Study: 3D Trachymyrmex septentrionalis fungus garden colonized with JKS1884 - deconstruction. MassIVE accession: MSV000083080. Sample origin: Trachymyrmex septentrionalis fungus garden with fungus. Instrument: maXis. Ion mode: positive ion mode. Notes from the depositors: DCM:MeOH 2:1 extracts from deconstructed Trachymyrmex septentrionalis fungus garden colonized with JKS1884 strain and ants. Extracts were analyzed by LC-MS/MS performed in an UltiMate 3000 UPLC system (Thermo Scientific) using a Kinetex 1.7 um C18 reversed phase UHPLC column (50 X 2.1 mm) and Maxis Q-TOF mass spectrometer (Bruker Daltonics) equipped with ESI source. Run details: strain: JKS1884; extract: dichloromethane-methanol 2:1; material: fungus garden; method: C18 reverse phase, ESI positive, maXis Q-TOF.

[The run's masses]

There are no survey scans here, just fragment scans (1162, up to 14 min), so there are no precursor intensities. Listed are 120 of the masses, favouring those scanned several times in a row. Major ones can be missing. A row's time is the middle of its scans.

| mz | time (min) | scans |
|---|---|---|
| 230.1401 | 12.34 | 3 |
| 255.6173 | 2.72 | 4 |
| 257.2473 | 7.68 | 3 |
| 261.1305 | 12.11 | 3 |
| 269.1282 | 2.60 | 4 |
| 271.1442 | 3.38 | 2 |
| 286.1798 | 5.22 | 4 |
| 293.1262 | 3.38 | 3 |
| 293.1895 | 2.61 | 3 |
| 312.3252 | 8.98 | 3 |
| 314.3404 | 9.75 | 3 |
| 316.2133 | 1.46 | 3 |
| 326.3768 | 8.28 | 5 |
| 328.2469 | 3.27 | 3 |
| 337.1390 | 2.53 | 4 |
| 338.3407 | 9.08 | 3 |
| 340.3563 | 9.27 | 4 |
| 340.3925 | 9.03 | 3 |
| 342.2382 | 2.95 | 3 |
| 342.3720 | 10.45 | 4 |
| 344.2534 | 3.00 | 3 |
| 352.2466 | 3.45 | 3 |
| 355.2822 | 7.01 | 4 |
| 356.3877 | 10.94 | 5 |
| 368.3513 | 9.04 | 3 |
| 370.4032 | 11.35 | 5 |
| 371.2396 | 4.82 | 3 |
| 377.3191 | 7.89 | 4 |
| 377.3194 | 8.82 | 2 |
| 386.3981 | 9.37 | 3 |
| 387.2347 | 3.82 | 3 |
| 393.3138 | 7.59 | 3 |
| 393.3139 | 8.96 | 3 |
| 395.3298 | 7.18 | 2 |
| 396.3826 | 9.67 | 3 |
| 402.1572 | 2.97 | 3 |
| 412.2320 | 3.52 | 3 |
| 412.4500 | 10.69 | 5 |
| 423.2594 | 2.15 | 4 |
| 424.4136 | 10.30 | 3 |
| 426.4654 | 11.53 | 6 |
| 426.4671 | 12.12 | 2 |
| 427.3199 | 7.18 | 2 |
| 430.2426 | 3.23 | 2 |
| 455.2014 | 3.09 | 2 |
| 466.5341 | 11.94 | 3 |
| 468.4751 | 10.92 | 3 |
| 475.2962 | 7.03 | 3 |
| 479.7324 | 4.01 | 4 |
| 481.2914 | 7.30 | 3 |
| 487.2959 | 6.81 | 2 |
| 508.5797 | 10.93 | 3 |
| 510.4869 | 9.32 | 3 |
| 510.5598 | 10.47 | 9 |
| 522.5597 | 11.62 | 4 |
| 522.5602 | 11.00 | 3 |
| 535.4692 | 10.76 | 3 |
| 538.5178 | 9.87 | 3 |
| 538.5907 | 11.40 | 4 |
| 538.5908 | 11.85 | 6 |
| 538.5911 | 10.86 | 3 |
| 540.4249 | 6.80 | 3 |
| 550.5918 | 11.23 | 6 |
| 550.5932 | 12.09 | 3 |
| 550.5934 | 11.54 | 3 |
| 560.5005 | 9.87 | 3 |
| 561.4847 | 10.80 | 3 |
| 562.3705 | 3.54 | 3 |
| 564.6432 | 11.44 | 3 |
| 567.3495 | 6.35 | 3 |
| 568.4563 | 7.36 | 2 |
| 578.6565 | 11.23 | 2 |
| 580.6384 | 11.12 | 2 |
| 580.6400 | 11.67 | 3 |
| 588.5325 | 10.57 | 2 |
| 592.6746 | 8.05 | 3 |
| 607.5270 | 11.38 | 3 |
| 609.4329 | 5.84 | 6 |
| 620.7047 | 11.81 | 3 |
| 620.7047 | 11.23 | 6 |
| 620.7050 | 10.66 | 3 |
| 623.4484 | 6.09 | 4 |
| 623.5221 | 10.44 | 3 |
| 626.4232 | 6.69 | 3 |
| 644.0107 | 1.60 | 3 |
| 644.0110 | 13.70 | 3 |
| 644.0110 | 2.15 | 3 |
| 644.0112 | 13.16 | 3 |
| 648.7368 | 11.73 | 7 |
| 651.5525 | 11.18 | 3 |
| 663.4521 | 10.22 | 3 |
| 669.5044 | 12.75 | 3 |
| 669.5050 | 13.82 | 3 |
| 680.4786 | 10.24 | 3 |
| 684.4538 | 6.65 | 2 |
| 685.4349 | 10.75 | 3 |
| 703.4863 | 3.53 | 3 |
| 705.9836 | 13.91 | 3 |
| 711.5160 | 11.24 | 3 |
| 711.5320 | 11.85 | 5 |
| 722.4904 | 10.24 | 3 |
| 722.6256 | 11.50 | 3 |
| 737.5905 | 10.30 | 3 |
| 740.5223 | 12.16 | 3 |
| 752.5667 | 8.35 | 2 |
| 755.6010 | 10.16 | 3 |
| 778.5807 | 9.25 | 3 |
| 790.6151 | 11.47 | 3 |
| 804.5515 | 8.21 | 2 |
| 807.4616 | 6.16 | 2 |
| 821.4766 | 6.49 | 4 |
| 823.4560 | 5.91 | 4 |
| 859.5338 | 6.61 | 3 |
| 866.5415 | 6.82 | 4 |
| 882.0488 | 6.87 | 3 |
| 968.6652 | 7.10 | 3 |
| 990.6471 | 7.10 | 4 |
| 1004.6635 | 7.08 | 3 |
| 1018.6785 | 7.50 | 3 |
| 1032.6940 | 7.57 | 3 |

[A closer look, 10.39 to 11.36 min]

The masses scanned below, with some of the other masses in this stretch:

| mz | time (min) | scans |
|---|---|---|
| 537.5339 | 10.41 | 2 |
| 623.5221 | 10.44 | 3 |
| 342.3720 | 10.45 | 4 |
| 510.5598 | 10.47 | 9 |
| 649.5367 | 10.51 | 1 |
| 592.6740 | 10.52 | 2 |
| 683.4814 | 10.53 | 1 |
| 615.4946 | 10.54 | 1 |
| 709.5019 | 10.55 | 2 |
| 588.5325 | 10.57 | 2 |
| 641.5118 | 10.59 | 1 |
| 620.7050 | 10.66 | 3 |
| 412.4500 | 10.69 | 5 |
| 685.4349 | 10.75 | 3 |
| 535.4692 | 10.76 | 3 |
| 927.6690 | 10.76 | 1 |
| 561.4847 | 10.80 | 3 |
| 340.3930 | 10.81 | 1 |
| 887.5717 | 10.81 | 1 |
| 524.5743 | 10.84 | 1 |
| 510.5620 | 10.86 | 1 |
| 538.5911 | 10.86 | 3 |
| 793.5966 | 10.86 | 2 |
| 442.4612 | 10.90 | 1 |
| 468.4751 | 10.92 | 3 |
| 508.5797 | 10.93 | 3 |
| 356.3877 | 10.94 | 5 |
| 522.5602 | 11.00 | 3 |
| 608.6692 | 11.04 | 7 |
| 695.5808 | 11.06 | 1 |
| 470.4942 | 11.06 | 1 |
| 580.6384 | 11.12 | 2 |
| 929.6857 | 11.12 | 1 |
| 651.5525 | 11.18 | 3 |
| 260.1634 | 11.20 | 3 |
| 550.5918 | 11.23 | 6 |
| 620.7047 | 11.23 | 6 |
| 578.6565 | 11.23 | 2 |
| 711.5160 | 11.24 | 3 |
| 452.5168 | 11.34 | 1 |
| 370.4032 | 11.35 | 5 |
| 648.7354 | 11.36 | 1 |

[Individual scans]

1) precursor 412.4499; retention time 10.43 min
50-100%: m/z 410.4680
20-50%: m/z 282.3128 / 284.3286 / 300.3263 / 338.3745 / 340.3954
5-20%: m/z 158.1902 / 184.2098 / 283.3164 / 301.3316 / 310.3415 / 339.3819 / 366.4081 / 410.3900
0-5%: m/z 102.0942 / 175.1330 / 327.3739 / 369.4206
Best ion formula, uncertain: C27H58NO+. A better scan would help confirm this.

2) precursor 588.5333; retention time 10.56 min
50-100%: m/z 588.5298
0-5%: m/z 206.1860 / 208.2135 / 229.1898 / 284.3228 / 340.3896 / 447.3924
Ion formula C36H71NNaO3+; adduct and structure open. This ion alone may not settle the call.

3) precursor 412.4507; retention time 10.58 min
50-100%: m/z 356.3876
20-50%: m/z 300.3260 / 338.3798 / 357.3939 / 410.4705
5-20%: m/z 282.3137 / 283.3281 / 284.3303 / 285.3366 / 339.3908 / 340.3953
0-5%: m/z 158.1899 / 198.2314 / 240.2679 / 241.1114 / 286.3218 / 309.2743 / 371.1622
Ion formula C27H58NO+; adduct and structure open. A better scan would help confirm this. (p = 0.94).
Peaks: 284.3303 C19H42N+; 300.3260 C19H42NO+; 338.3798 C23H48N+ loss of C4H10O; 340.3953 C23H50N+ loss of C4H8O; 356.3876 C23H50NO+ loss of C4H8

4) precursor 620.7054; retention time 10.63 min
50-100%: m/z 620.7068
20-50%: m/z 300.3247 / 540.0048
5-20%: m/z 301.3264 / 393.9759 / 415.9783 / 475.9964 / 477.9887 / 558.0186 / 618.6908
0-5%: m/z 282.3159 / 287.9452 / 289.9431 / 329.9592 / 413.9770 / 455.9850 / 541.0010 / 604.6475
Reads as inorganic or metal-containing ion. A better scan would help confirm this. (p = 0.78)

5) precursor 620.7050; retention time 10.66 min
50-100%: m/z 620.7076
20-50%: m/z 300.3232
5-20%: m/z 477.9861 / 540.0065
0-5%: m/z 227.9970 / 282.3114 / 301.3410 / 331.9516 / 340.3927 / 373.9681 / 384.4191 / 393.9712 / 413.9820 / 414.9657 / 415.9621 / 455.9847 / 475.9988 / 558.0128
Reads as inorganic or metal-containing ion. A better scan would help confirm this. (p = 0.78)

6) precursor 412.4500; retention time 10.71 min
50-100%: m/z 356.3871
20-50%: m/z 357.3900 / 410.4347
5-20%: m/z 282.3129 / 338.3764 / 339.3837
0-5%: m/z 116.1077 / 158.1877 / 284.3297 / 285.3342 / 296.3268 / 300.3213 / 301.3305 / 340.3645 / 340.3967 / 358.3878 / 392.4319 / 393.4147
Ion formula C27H58NO+; adduct and structure open. A better scan would help confirm this. (p = 0.94).
Peaks: 284.3297 C19H42N+; 338.3764 C23H48N+ loss of C4H10O; 356.3871 C23H50NO+ loss of C4H8

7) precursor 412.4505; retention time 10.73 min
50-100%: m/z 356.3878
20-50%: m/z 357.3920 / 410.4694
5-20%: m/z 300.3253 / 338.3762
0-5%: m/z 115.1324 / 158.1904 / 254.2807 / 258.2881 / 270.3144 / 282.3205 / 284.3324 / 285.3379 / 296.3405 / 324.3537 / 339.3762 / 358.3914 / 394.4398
Ion formula C27H58NO+; adduct and structure open. A better scan would help confirm this. (p = 0.94).
Peaks: 284.3324 C19H42N+; 300.3253 C19H42NO+; 356.3878 C23H50NO+ loss of C4H8

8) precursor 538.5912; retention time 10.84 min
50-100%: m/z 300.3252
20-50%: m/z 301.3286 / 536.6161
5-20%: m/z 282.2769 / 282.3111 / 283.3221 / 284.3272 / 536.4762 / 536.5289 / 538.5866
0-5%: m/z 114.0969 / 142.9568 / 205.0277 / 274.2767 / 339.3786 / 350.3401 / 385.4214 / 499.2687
Ion formula C36H76NO+; adduct and structure open. (p = 0.94).
Peaks: 300.3252 C19H42NO+; 538.5866 C36H76NO+ (precursor)

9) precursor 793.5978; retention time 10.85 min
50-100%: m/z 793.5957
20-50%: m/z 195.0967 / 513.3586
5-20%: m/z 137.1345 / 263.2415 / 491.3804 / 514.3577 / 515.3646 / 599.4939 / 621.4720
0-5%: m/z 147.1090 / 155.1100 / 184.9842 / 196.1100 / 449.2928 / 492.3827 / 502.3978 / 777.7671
Best ion formula, uncertain: C48H82NaO7+. A better scan would help confirm this.

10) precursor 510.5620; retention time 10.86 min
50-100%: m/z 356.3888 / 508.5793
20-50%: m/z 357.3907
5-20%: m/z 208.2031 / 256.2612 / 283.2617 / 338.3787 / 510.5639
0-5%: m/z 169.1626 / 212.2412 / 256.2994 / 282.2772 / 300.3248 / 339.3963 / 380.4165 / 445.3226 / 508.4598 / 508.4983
Best ion formula, uncertain: C34H72NO+. A better scan would help confirm this.

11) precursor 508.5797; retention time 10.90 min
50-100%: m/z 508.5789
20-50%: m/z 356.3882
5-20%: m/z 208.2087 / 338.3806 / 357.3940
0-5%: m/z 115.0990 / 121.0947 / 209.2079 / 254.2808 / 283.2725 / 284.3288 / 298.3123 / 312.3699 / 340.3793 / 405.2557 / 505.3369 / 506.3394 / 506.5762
Best ion formula, uncertain: C35H74N+. A better scan would help confirm this.

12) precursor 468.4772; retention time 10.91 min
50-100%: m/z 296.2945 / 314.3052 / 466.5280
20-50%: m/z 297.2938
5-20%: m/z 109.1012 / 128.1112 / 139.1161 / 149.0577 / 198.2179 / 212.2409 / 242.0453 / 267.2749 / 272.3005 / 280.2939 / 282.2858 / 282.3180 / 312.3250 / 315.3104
Best ion formula, uncertain: C30H62NO2+. (p = 0.75).
Peaks: 109.1012 C8H13+; 296.2945 C19H38NO+; 312.3250 C20H42NO+; 314.3052 C19H40NO2+

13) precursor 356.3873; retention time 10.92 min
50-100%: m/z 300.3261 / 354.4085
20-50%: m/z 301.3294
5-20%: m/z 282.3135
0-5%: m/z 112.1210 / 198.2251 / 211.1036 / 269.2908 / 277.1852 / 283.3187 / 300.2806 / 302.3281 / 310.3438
Best ion formula, uncertain: C23H50NO+. Possibly formed in the source. (p = 0.71).
Peaks: 300.3261 C19H42NO+ loss of C4H8

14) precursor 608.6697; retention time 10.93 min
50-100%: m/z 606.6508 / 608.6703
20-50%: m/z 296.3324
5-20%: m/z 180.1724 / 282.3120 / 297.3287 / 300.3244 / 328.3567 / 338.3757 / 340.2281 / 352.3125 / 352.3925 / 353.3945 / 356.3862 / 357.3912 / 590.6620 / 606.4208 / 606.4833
Best ion formula, uncertain: C41H86NO+.

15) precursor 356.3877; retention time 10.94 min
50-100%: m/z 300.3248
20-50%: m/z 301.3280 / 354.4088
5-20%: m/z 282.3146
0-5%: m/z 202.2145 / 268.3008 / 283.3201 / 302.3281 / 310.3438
Best ion formula, uncertain: C23H50NO+. Possibly formed in the source. (p = 0.75).
Peaks: 282.3146 C19H40N+ loss of C4H10O; 300.3248 C19H42NO+ loss of C4H8

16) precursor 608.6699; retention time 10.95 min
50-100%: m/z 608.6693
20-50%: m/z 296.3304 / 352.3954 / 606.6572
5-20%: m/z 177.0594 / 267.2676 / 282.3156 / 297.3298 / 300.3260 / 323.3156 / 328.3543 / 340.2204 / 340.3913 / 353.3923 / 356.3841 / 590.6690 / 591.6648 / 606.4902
Best ion formula, uncertain: C41H86NO+.

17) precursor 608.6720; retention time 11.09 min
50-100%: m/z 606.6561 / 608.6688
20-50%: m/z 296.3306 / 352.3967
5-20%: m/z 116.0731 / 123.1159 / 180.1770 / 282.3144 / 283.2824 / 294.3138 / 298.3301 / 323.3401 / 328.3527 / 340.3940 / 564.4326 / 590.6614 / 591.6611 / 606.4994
Best ion formula, uncertain: C41H86NO+. A better scan would help confirm this.

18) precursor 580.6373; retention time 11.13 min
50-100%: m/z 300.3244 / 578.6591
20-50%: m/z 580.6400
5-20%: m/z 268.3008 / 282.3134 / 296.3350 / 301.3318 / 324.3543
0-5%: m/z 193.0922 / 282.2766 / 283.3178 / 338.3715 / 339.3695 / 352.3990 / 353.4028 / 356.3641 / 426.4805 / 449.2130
Best ion formula, uncertain: C39H82NO+. A better scan would help confirm this.

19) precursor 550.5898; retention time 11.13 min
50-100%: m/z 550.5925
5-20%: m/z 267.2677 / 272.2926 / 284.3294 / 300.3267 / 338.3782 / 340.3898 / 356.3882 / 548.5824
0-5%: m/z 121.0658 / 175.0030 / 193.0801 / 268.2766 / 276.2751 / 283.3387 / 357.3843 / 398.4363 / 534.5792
Best ion formula, uncertain: C37H76NO+. A better scan would help confirm this.

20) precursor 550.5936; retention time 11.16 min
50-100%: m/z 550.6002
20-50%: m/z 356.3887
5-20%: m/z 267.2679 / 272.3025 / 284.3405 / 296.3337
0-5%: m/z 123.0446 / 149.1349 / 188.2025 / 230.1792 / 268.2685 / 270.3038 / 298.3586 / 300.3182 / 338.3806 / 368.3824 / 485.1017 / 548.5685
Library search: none. No confident formula. By mass alone: 123.0446 C7H7O2+.

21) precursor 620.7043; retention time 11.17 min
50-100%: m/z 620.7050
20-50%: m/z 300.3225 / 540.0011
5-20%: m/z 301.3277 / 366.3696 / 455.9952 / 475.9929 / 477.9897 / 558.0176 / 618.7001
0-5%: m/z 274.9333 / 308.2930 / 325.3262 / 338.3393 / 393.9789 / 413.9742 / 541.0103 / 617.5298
Reads as inorganic or metal-containing ion. A better scan would help confirm this. (p = 0.78)

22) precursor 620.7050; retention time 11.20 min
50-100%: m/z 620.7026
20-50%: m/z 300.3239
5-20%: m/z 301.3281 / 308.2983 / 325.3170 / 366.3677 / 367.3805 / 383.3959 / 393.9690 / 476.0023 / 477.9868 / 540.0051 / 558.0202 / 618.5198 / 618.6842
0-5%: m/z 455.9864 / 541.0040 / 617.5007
Reads as inorganic or metal-containing ion. A better scan would help confirm this. (p = 0.78)

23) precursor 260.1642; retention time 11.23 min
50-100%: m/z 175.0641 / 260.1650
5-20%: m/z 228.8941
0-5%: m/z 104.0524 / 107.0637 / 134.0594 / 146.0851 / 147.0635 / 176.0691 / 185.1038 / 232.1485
Ion formula C16H22NO2+; adduct and structure open.

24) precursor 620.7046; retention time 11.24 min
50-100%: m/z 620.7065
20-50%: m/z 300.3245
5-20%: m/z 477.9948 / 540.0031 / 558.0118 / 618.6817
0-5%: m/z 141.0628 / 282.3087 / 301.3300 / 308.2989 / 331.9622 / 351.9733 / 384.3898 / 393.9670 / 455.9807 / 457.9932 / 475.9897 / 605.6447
Reads as inorganic or metal-containing ion. A better scan would help confirm this. (p = 0.78)

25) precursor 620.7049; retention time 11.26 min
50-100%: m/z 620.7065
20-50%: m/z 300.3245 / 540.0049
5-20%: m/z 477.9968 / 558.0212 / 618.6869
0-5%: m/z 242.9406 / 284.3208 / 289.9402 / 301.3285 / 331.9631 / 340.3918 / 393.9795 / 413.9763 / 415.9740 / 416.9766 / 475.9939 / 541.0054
Reads as inorganic or metal-containing ion. A better scan would help confirm this. (p = 0.76)

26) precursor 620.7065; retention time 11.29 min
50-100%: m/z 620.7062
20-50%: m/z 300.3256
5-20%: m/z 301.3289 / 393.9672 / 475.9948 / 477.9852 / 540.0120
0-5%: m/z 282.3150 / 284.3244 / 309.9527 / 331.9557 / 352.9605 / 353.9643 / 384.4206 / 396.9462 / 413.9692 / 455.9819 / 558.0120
Reads as inorganic or metal-containing ion. A better scan would help confirm this. (p = 0.77)

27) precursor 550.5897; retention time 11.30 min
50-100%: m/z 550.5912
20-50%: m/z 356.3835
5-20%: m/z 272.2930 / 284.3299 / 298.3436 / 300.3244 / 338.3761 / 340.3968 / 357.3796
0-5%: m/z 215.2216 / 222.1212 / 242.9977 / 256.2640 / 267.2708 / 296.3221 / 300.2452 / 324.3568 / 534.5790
Best ion formula, uncertain: C37H76NO+. A better scan would help confirm this.

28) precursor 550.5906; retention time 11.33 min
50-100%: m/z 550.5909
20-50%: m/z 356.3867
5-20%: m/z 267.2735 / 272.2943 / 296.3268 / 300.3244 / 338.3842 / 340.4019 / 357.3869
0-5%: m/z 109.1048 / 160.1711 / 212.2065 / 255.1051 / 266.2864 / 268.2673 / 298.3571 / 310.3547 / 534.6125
Best ion formula, uncertain: C37H76NO+. A better scan would help confirm this.

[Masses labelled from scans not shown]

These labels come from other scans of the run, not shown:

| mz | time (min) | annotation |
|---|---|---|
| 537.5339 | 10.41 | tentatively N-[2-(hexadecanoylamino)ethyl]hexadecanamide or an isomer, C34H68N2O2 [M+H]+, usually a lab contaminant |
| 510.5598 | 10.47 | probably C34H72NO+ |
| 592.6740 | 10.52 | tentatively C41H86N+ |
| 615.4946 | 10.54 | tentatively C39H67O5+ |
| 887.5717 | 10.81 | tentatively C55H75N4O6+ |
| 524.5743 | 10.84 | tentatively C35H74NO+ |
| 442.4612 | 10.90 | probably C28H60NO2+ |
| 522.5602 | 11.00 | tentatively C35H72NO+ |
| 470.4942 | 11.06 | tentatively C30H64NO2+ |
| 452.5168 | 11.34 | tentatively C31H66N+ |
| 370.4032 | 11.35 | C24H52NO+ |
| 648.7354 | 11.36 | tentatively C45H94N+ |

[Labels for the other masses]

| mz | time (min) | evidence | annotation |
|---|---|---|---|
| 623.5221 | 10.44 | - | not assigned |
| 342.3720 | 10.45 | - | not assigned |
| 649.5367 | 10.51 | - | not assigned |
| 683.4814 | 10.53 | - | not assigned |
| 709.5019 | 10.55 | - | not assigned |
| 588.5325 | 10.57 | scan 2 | probably C36H71NNaO3+ |
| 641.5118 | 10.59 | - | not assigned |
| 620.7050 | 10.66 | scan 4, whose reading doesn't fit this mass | not assigned |
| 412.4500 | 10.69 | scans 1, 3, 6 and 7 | tentatively C27H58NO+ |
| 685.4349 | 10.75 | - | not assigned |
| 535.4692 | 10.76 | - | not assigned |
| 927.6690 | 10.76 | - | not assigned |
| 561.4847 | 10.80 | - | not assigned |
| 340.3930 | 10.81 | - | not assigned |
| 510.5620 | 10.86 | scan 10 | tentatively C34H72NO+ |
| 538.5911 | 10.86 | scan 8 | C36H76NO+ |
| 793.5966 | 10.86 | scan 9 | tentatively C48H82NaO7+ |
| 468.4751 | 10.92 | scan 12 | tentatively C30H62NO2+ |
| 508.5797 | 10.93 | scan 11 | tentatively C35H74N+ |
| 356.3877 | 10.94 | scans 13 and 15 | tentatively C23H50NO+ |
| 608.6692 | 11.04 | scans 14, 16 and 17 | tentatively C41H86NO+ |
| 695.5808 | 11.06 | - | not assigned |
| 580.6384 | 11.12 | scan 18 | tentatively C39H82NO+ |
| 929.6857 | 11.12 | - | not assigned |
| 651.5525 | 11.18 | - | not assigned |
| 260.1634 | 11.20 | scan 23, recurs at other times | probably C16H22NO2+ (perhaps background, or a peak's tail) |
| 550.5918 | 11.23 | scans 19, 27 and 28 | tentatively C37H76NO+ |
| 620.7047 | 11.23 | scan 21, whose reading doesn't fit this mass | not assigned |
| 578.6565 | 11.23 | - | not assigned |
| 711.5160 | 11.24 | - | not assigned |